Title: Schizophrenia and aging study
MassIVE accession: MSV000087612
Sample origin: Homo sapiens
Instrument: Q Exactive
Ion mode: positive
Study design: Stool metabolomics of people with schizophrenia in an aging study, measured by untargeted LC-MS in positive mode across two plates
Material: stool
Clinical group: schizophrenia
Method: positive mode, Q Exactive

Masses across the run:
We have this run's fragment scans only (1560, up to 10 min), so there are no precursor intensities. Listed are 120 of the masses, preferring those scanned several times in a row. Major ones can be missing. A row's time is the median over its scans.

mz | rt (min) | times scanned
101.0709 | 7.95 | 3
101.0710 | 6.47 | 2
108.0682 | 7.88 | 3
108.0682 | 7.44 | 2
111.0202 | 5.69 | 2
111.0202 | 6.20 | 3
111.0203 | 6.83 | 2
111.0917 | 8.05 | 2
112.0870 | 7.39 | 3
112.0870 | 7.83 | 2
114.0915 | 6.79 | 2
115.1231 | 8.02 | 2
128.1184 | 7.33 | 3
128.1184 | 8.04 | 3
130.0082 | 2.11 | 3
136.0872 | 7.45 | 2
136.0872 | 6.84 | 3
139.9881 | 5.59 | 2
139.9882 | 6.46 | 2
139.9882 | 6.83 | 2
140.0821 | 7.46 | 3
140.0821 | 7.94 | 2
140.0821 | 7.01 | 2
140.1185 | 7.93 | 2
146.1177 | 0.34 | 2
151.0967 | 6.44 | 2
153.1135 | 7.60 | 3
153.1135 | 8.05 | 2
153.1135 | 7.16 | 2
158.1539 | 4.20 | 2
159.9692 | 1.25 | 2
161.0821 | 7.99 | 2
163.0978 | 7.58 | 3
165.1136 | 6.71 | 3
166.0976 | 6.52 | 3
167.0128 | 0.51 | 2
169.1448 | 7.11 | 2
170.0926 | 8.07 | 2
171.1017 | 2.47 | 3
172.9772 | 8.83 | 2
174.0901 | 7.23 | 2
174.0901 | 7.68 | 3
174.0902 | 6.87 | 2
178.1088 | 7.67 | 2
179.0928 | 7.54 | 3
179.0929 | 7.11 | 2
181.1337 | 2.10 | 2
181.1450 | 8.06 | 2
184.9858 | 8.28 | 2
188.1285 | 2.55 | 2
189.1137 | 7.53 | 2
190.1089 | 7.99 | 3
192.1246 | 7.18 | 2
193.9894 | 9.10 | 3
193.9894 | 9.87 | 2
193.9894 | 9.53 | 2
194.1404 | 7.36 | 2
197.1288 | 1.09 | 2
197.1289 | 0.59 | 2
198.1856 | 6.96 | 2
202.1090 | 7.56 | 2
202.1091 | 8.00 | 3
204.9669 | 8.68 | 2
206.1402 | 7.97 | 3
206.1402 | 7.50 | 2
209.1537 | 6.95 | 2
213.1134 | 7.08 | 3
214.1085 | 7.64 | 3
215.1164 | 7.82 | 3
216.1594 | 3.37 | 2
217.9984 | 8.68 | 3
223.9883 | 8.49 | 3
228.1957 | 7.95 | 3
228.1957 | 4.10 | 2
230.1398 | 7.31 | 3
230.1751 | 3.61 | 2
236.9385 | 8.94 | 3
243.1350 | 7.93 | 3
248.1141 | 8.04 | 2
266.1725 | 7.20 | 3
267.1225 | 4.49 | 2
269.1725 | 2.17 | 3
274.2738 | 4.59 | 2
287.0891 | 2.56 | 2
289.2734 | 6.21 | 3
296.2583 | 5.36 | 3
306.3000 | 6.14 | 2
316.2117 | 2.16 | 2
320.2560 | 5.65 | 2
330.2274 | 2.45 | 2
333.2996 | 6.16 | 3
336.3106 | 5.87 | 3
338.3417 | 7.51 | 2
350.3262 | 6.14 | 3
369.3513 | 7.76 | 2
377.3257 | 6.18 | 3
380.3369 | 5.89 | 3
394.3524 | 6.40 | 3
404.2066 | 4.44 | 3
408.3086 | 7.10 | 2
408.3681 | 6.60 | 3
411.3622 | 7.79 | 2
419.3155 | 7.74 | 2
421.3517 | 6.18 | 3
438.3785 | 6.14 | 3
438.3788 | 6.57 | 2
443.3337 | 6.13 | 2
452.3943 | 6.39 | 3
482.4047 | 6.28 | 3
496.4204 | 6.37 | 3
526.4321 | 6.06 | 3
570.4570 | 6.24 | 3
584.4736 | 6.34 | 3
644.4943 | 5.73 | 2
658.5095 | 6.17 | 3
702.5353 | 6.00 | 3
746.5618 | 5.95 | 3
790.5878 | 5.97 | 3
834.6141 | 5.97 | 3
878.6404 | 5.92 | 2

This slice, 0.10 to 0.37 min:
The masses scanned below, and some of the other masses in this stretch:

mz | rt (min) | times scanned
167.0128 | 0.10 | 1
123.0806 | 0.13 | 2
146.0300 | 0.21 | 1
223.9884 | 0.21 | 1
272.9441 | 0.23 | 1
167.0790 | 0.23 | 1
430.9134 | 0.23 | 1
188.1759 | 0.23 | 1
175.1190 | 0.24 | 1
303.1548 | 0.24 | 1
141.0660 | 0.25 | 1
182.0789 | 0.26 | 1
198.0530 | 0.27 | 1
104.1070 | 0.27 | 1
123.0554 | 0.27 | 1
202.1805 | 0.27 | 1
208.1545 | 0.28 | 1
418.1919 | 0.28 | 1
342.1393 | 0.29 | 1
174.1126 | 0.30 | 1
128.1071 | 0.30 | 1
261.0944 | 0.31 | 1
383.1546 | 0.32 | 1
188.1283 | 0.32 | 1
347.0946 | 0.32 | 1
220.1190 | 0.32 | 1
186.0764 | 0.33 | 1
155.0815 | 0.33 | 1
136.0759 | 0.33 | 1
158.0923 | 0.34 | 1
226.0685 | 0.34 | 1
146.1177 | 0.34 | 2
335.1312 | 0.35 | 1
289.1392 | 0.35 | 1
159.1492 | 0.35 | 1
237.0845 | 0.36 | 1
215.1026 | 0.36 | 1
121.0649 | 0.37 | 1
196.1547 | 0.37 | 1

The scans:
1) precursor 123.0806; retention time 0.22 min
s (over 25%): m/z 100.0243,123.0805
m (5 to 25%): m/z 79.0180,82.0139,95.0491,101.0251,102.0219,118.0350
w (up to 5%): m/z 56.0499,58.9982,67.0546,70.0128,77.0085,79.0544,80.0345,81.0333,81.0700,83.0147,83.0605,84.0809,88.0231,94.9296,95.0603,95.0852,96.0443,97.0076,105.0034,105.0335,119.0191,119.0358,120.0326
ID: Tentative composition C8H11O+. This scan alone may not settle the call. Much of the strong signal is not assigned to this ion.

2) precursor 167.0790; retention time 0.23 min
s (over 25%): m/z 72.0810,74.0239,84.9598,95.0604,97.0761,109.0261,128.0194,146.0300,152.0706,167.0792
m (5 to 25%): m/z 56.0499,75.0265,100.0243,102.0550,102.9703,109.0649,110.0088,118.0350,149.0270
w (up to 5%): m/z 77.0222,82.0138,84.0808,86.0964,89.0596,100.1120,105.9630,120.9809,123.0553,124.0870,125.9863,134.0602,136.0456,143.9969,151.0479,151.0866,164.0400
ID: Tentative composition C6H12N2NaO2+. Another ion of the same compound would help confirm this.

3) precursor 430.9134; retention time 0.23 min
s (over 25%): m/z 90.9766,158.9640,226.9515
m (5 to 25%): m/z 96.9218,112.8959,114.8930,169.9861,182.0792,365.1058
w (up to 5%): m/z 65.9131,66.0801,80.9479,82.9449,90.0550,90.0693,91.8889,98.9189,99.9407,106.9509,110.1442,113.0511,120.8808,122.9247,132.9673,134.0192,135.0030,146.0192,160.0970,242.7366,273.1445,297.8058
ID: Likely salt cluster ion. Confidence 0.84.

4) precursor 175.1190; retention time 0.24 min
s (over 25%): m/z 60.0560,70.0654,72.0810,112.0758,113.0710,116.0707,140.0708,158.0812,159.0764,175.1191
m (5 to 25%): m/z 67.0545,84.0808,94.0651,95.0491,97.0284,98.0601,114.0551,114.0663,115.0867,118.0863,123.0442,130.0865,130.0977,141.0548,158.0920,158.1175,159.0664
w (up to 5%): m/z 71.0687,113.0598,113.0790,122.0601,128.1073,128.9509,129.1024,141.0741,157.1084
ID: Likely formula C6H14N4O2 ([M+H]+, ion C6H15N4O2+). Confidence 0.94.
Assigned peaks:
175.1191 precursor
158.0920 C6H12N3O2+ (NH3 lost)
130.0977 C5H12N3O+ (CH3NO lost)
118.0863 C5H12NO2+ (CH3N3 lost)
116.0707 C5H10NO2+ (CH5N3 lost)
115.0867 C5H11N2O+ (CH4N2O lost)
114.0663 C4H8N3O+ (C2H7NO lost)
114.0551 C5H8NO2+ (CH7N3 lost)
113.0710 C5H9N2O+ (CH6N2O lost)
98.0601 C5H8NO+ (CH7N3O lost)
84.0808 C5H10N+ (CH5N3O2 lost)
72.0810 C4H10N+
70.0654 C4H8N+
Ranked candidates for C6H14N4O2 [M+H]+:
Arginine, NC(N)=NCCCC(N)C(=O)O (16%)
something else (84%)

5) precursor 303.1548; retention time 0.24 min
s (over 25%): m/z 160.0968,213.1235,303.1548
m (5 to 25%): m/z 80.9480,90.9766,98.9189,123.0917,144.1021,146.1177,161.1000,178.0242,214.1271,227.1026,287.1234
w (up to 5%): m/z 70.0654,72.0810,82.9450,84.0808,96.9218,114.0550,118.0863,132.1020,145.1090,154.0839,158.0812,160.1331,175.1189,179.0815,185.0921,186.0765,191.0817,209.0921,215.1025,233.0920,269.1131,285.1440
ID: Tentative composition C13H23N2O6+. Confidence 0.70.
Assigned peaks:
303.1548 precursor
287.1234 C12H19N2O6+ (CH4 lost)
269.1131 C12H17N2O5+
227.1026 C10H15N2O4+ (C3H8O2 lost)
213.1235 C10H17N2O3+ (C3H6O3 lost)
186.0765 C8H12NO4+
185.0921 C8H13N2O3+
160.1331 C8H18NO2+
160.0968 C7H14NO3+
146.1177 C7H16NO2+
144.1021 C7H14NO2+
123.0917 C7H11N2+

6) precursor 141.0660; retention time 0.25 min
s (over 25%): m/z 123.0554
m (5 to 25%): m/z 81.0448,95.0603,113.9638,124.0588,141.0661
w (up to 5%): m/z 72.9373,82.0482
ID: Tentatively imidazole propionate, O=C(O)CCc1c[nH]cn1 (C6H8N2O2, [M+H]+). Confidence 0.53. Likely class: Azoles.
Assigned peaks:
141.0661 precursor
123.0554 C6H7N2O+ (H2O lost)
95.0603 C5H7N2+ (CH2O2 lost)
81.0448 C4H5N2+ (C2H4O2 lost)
Ranked candidates for C6H8N2O2 [M+H]+:
imidazole propionate, O=C(O)CCc1c[nH]cn1 (53%)
2-(1,2-dihydropyrazin-2-yl)acetic acid, O=C(O)CC1C=NC=CN1 (5%)
something else (42%)

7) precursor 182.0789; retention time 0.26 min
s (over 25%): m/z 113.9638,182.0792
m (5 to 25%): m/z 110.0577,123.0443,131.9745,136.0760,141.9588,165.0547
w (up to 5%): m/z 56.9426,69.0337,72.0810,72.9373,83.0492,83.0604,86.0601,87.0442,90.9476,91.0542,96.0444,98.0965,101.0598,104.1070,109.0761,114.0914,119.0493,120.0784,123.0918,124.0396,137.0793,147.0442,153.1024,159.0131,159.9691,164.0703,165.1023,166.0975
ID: Tentative composition C7H13NNaO3+. Another ion of the same compound would help confirm this.

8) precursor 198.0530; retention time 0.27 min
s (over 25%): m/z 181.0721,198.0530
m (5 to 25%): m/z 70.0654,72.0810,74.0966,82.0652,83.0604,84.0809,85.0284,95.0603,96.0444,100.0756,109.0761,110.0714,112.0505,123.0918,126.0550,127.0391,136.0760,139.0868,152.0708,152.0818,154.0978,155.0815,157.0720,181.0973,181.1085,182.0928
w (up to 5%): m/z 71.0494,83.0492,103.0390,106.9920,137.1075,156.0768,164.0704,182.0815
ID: By mass alone: 127.0391 C6H7O3+, 110.0714 C5H8N3+, 109.0761 C6H9N2+, 103.0390 C4H7O3+, 100.0756 C5H10NO+, 96.0444 C5H6NO+, 95.0603 C5H7N2+, 84.0809 C5H10N+, 83.0604 C4H7N2+, 83.0492 C5H7O+, 74.0966 C4H12N+, 72.0810 C4H10N+, 71.0494 C4H7O+, 70.0654 C4H8N+. Often a marker: 70.0654 (proline immonium); isomers are possible.

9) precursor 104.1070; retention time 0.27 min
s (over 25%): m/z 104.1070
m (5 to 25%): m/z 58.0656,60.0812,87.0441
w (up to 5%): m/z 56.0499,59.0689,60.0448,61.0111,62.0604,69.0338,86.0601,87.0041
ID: Ion formula C5H14NO+; adduct and structure open. Confidence 1.00. Likely class: Organonitrogen compounds.
Assigned peaks:
104.1070 precursor
60.0812 C3H10N+ (C2H4O lost)
60.0448 C2H6NO+ (C3H8 lost)
58.0656 C3H8N+ (C2H6O lost)

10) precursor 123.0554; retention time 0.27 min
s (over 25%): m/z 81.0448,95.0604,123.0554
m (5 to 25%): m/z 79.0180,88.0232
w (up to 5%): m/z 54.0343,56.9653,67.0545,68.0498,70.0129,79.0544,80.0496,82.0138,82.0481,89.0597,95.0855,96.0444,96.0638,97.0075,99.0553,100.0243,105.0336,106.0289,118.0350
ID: Comes out with scan 6, and together they fit one molecule, C6H8N2O2, as [M+H]+ there and [M+H-H2O]+ here. So this ion is probably C6H7N2O+.
Assigned peaks:
123.0554 precursor
96.0444 C5H6NO+ (HCN lost)
95.0604 C5H7N2+ (CO lost)
81.0448 C4H5N2+ (C2H2O lost)
80.0496 C5H6N+ (HNCO lost)
79.0180 C5H3O+ (CH4N2 lost)
Ranked candidates:
2-Acetylpyrazine, CC(=O)c1cnccn1 as [M+H]+ (40%)
imidazole propionate, O=C(O)CCc1c[nH]cn1 as [M+H-H2O]+ (7%)
something else (53%)

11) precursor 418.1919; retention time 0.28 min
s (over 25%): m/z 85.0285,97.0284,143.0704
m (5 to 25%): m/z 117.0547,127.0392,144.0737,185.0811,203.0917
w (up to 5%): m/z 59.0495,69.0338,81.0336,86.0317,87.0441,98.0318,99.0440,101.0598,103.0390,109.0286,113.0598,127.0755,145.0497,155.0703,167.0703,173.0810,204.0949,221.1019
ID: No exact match. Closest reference: Palatinose, OCC1OC(OCC2OC(O)(CO)C(O)C2O)C(O)C(O)C1O ([M+NH4]+ 360.1500), shifted by +58.0419 (+C3H6O). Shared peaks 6, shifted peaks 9. Ion C15H32NO12+, neutral C15H28O12. Treat the relationship as a lead only.
Assigned peaks:
221.1019 C9H17O6+
203.0917 C9H15O5+
185.0811 C9H13O4+
173.0810 C8H13O4+
167.0703 C9H11O3+
155.0703 C8H11O3+
145.0497 C6H9O4+
143.0704 C7H11O3+
127.0755 C7H11O2+
127.0392 C6H7O3+
113.0598 C6H9O2+
109.0286 C6H5O2+
103.0390 C4H7O3+
99.0440 C5H7O2+
97.0284 C5H5O2+
87.0441 C4H7O2+
85.0285 C4H5O2+
81.0336 C5H5O+
69.0338 C4H5O+

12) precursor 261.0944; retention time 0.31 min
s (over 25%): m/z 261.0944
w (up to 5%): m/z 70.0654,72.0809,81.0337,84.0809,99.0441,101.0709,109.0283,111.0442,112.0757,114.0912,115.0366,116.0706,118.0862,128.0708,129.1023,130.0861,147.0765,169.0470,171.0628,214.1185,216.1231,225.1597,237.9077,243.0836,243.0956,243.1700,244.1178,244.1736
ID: Neutral losses: H2O to 243.0836, C6H10O4 to 115.0366. By mass alone: 130.0861 C6H12NO2+, 129.1023 C6H13N2O+, 128.0708 C6H10NO2+, 118.0862 C5H12NO2+, 116.0706 C5H10NO2+, 114.0912 C6H12NO+, 112.0757 C6H10NO+, 111.0442 C6H7O2+, 109.0283 C6H5O2+, 101.0709 C4H9N2O+, 99.0441 C5H7O2+, 84.0809 C5H10N+, 81.0337 C5H5O+, 72.0809 C4H10N+, 70.0654 C4H8N+. Often a marker: 84.0809 (lysine or pipecolate immonium), 70.0654 (proline immonium); isomers are possible.

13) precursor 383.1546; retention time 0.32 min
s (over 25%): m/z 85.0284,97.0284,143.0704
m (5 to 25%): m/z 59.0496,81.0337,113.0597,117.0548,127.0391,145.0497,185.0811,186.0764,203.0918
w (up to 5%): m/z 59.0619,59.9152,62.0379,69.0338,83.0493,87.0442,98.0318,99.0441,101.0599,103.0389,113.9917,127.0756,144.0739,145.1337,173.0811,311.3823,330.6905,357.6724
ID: Elutes with scan 11, and together they fit one molecule, C15H28O12, as [M+NH4]+ there and [M+H-H2O]+ here. So this ion is probably C15H27O11+.
Assigned peaks:
203.0918 C9H15O5+
185.0811 C9H13O4+
173.0811 C8H13O4+
145.0497 C6H9O4+
143.0704 C7H11O3+
127.0391 C6H7O3+
117.0548 C5H9O3+
113.0597 C6H9O2+
103.0389 C4H7O3+
99.0441 C5H7O2+
97.0284 C5H5O2+
85.0284 C4H5O2+
81.0337 C5H5O+
69.0338 C4H5O+
59.0496 C3H7O+

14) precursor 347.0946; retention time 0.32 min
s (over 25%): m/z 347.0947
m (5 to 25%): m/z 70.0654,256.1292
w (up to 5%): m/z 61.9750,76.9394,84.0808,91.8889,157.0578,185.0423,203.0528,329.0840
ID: Neutral losses: H2O to 329.0840, C6H10O5 to 185.0423. By mass alone: 84.0808 C5H10N+, 70.0654 C4H8N+. Often a marker: 70.0654 (proline immonium); isomers are possible.

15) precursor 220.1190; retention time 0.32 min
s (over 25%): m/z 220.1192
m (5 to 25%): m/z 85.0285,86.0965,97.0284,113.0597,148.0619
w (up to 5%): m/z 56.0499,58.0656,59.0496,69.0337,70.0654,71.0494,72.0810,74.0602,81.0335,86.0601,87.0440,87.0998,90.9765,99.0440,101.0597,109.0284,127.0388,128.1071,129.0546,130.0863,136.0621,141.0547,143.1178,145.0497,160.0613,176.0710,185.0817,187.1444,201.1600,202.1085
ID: Tentative composition C10H14N5O+.

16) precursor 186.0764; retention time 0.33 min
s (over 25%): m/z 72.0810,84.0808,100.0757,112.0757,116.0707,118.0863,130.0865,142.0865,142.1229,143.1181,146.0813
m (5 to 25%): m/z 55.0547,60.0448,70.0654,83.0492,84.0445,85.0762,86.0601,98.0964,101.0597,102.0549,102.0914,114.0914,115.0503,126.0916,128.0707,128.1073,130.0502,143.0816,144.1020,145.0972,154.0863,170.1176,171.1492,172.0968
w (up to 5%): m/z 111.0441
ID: Likely formula C8H11NO4 ([M+H]+, ion C8H12NO4+). Confidence 0.78.
Assigned peaks:
142.0865 C7H12NO2+ (CO2 lost)
130.0865 C6H12NO2+ (C2O2 lost)
130.0502 C5H8NO3+ (C3H4O lost)
128.0707 C6H10NO2+ (C2H2O2 lost)
116.0707 C5H10NO2+ (C3H2O2 lost)
114.0914 C6H12NO+ (C2O3 lost)
112.0757 C6H10NO+ (C2H2O3 lost)
111.0441 C6H7O2+ (C2H5NO2 lost)
102.0914 C5H12NO+ (C3O3 lost)
102.0549 C4H8NO2+ (C4H4O2 lost)
101.0597 C5H9O2+ (C3H3NO2 lost)
100.0757 C5H10NO+ (C3H2O3 lost)
98.0964 C6H12N+ (C2O4 lost)
86.0601 C4H8NO+
84.0808 C5H10N+
84.0445 C4H6NO+
83.0492 C5H7O+
72.0810 C4H10N+
70.0654 C4H8N+
60.0448 C2H6NO+
55.0547 C4H7+

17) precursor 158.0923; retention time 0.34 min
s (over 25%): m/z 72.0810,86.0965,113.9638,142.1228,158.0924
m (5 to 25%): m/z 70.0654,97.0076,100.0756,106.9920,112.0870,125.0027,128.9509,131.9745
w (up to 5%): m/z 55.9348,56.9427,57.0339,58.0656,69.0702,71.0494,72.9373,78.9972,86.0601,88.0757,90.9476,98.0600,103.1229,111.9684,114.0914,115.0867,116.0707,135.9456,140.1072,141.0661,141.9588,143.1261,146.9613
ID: Tentative composition C6H12N3O2+. Much of the strong signal is not assigned to this ion.

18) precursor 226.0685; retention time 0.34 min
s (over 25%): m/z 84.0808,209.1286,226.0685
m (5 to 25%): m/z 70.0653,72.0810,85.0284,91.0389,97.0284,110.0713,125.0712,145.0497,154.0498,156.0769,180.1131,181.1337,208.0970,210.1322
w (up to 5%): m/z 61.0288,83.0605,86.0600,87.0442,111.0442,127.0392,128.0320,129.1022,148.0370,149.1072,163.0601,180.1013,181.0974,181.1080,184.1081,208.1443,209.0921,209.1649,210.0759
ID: Tentative composition C8H13NNaO5+.

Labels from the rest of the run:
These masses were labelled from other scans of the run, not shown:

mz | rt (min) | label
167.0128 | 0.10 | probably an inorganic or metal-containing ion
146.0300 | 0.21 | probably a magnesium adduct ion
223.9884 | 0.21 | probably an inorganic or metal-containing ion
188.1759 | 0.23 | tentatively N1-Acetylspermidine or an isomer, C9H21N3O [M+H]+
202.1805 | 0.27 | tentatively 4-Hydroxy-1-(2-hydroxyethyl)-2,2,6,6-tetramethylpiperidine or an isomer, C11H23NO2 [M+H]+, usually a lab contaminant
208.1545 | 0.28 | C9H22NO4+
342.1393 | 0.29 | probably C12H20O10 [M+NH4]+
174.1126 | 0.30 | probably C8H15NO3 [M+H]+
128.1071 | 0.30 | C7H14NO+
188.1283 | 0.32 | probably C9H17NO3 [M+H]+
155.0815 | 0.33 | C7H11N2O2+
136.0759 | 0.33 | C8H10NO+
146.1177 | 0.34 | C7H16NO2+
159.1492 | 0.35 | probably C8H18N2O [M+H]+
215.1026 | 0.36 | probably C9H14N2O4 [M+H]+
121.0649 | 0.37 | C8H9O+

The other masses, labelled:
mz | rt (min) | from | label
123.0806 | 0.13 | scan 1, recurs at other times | tentatively C8H11O+ (the spectrum may be mixed) (perhaps background, or a peak's tail)
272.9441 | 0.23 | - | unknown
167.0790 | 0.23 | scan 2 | tentatively C6H12N2NaO2+
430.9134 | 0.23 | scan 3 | probably a salt cluster ion
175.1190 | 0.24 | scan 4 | probably C6H14N4O2 [M+H]+
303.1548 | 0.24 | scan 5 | tentatively C13H23N2O6+
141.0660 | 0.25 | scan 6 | tentatively imidazole propionate, C6H8N2O2 [M+H]+
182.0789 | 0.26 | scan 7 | tentatively C7H13NNaO3+
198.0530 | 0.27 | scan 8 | unknown
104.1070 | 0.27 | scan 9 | C5H14NO+
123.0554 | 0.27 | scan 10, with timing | probably [M+H-H2O]+ of the molecule that gives 141.0660 (tentatively imidazole propionate)
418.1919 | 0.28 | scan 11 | probably C15H28O12 [M+NH4]+
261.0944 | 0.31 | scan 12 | unknown
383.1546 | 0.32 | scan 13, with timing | probably [M+H-H2O]+ of the molecule that gives 418.1919 (C15H28O12)
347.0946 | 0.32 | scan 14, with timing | probably [M+Na]+ of the molecule that gives 342.1393 (C12H20O10)
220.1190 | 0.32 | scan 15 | tentatively C10H14N5O+
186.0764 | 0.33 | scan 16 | probably C8H11NO4 [M+H]+
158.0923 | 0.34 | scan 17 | tentatively C6H12N3O2+ (the spectrum may be mixed)
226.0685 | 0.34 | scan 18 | tentatively C8H13NNaO5+
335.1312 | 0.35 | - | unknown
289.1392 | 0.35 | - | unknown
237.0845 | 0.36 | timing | probably [M+Na]+ of the molecule that gives 215.1026 (C9H14N2O4)
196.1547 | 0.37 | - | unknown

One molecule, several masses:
- At 0.25 min, 2 masses probably come from one molecule, tentatively imidazole propionate (C6H8N2O2): 141.0660 [M+H]+ and 123.0554 [M+H-H2O]+.
- At 0.28 min, 2 masses probably come from one molecule, C15H28O12: 418.1919 [M+NH4]+ and 383.1546 [M+H-H2O]+.
- At 0.29 min, 2 masses probably come from one molecule, C12H20O10: 342.1393 [M+NH4]+ and 347.0946 [M+Na]+.
- At 0.36 min, 2 masses probably come from one molecule, C9H14N2O4: 215.1026 [M+H]+ and 237.0845 [M+Na]+.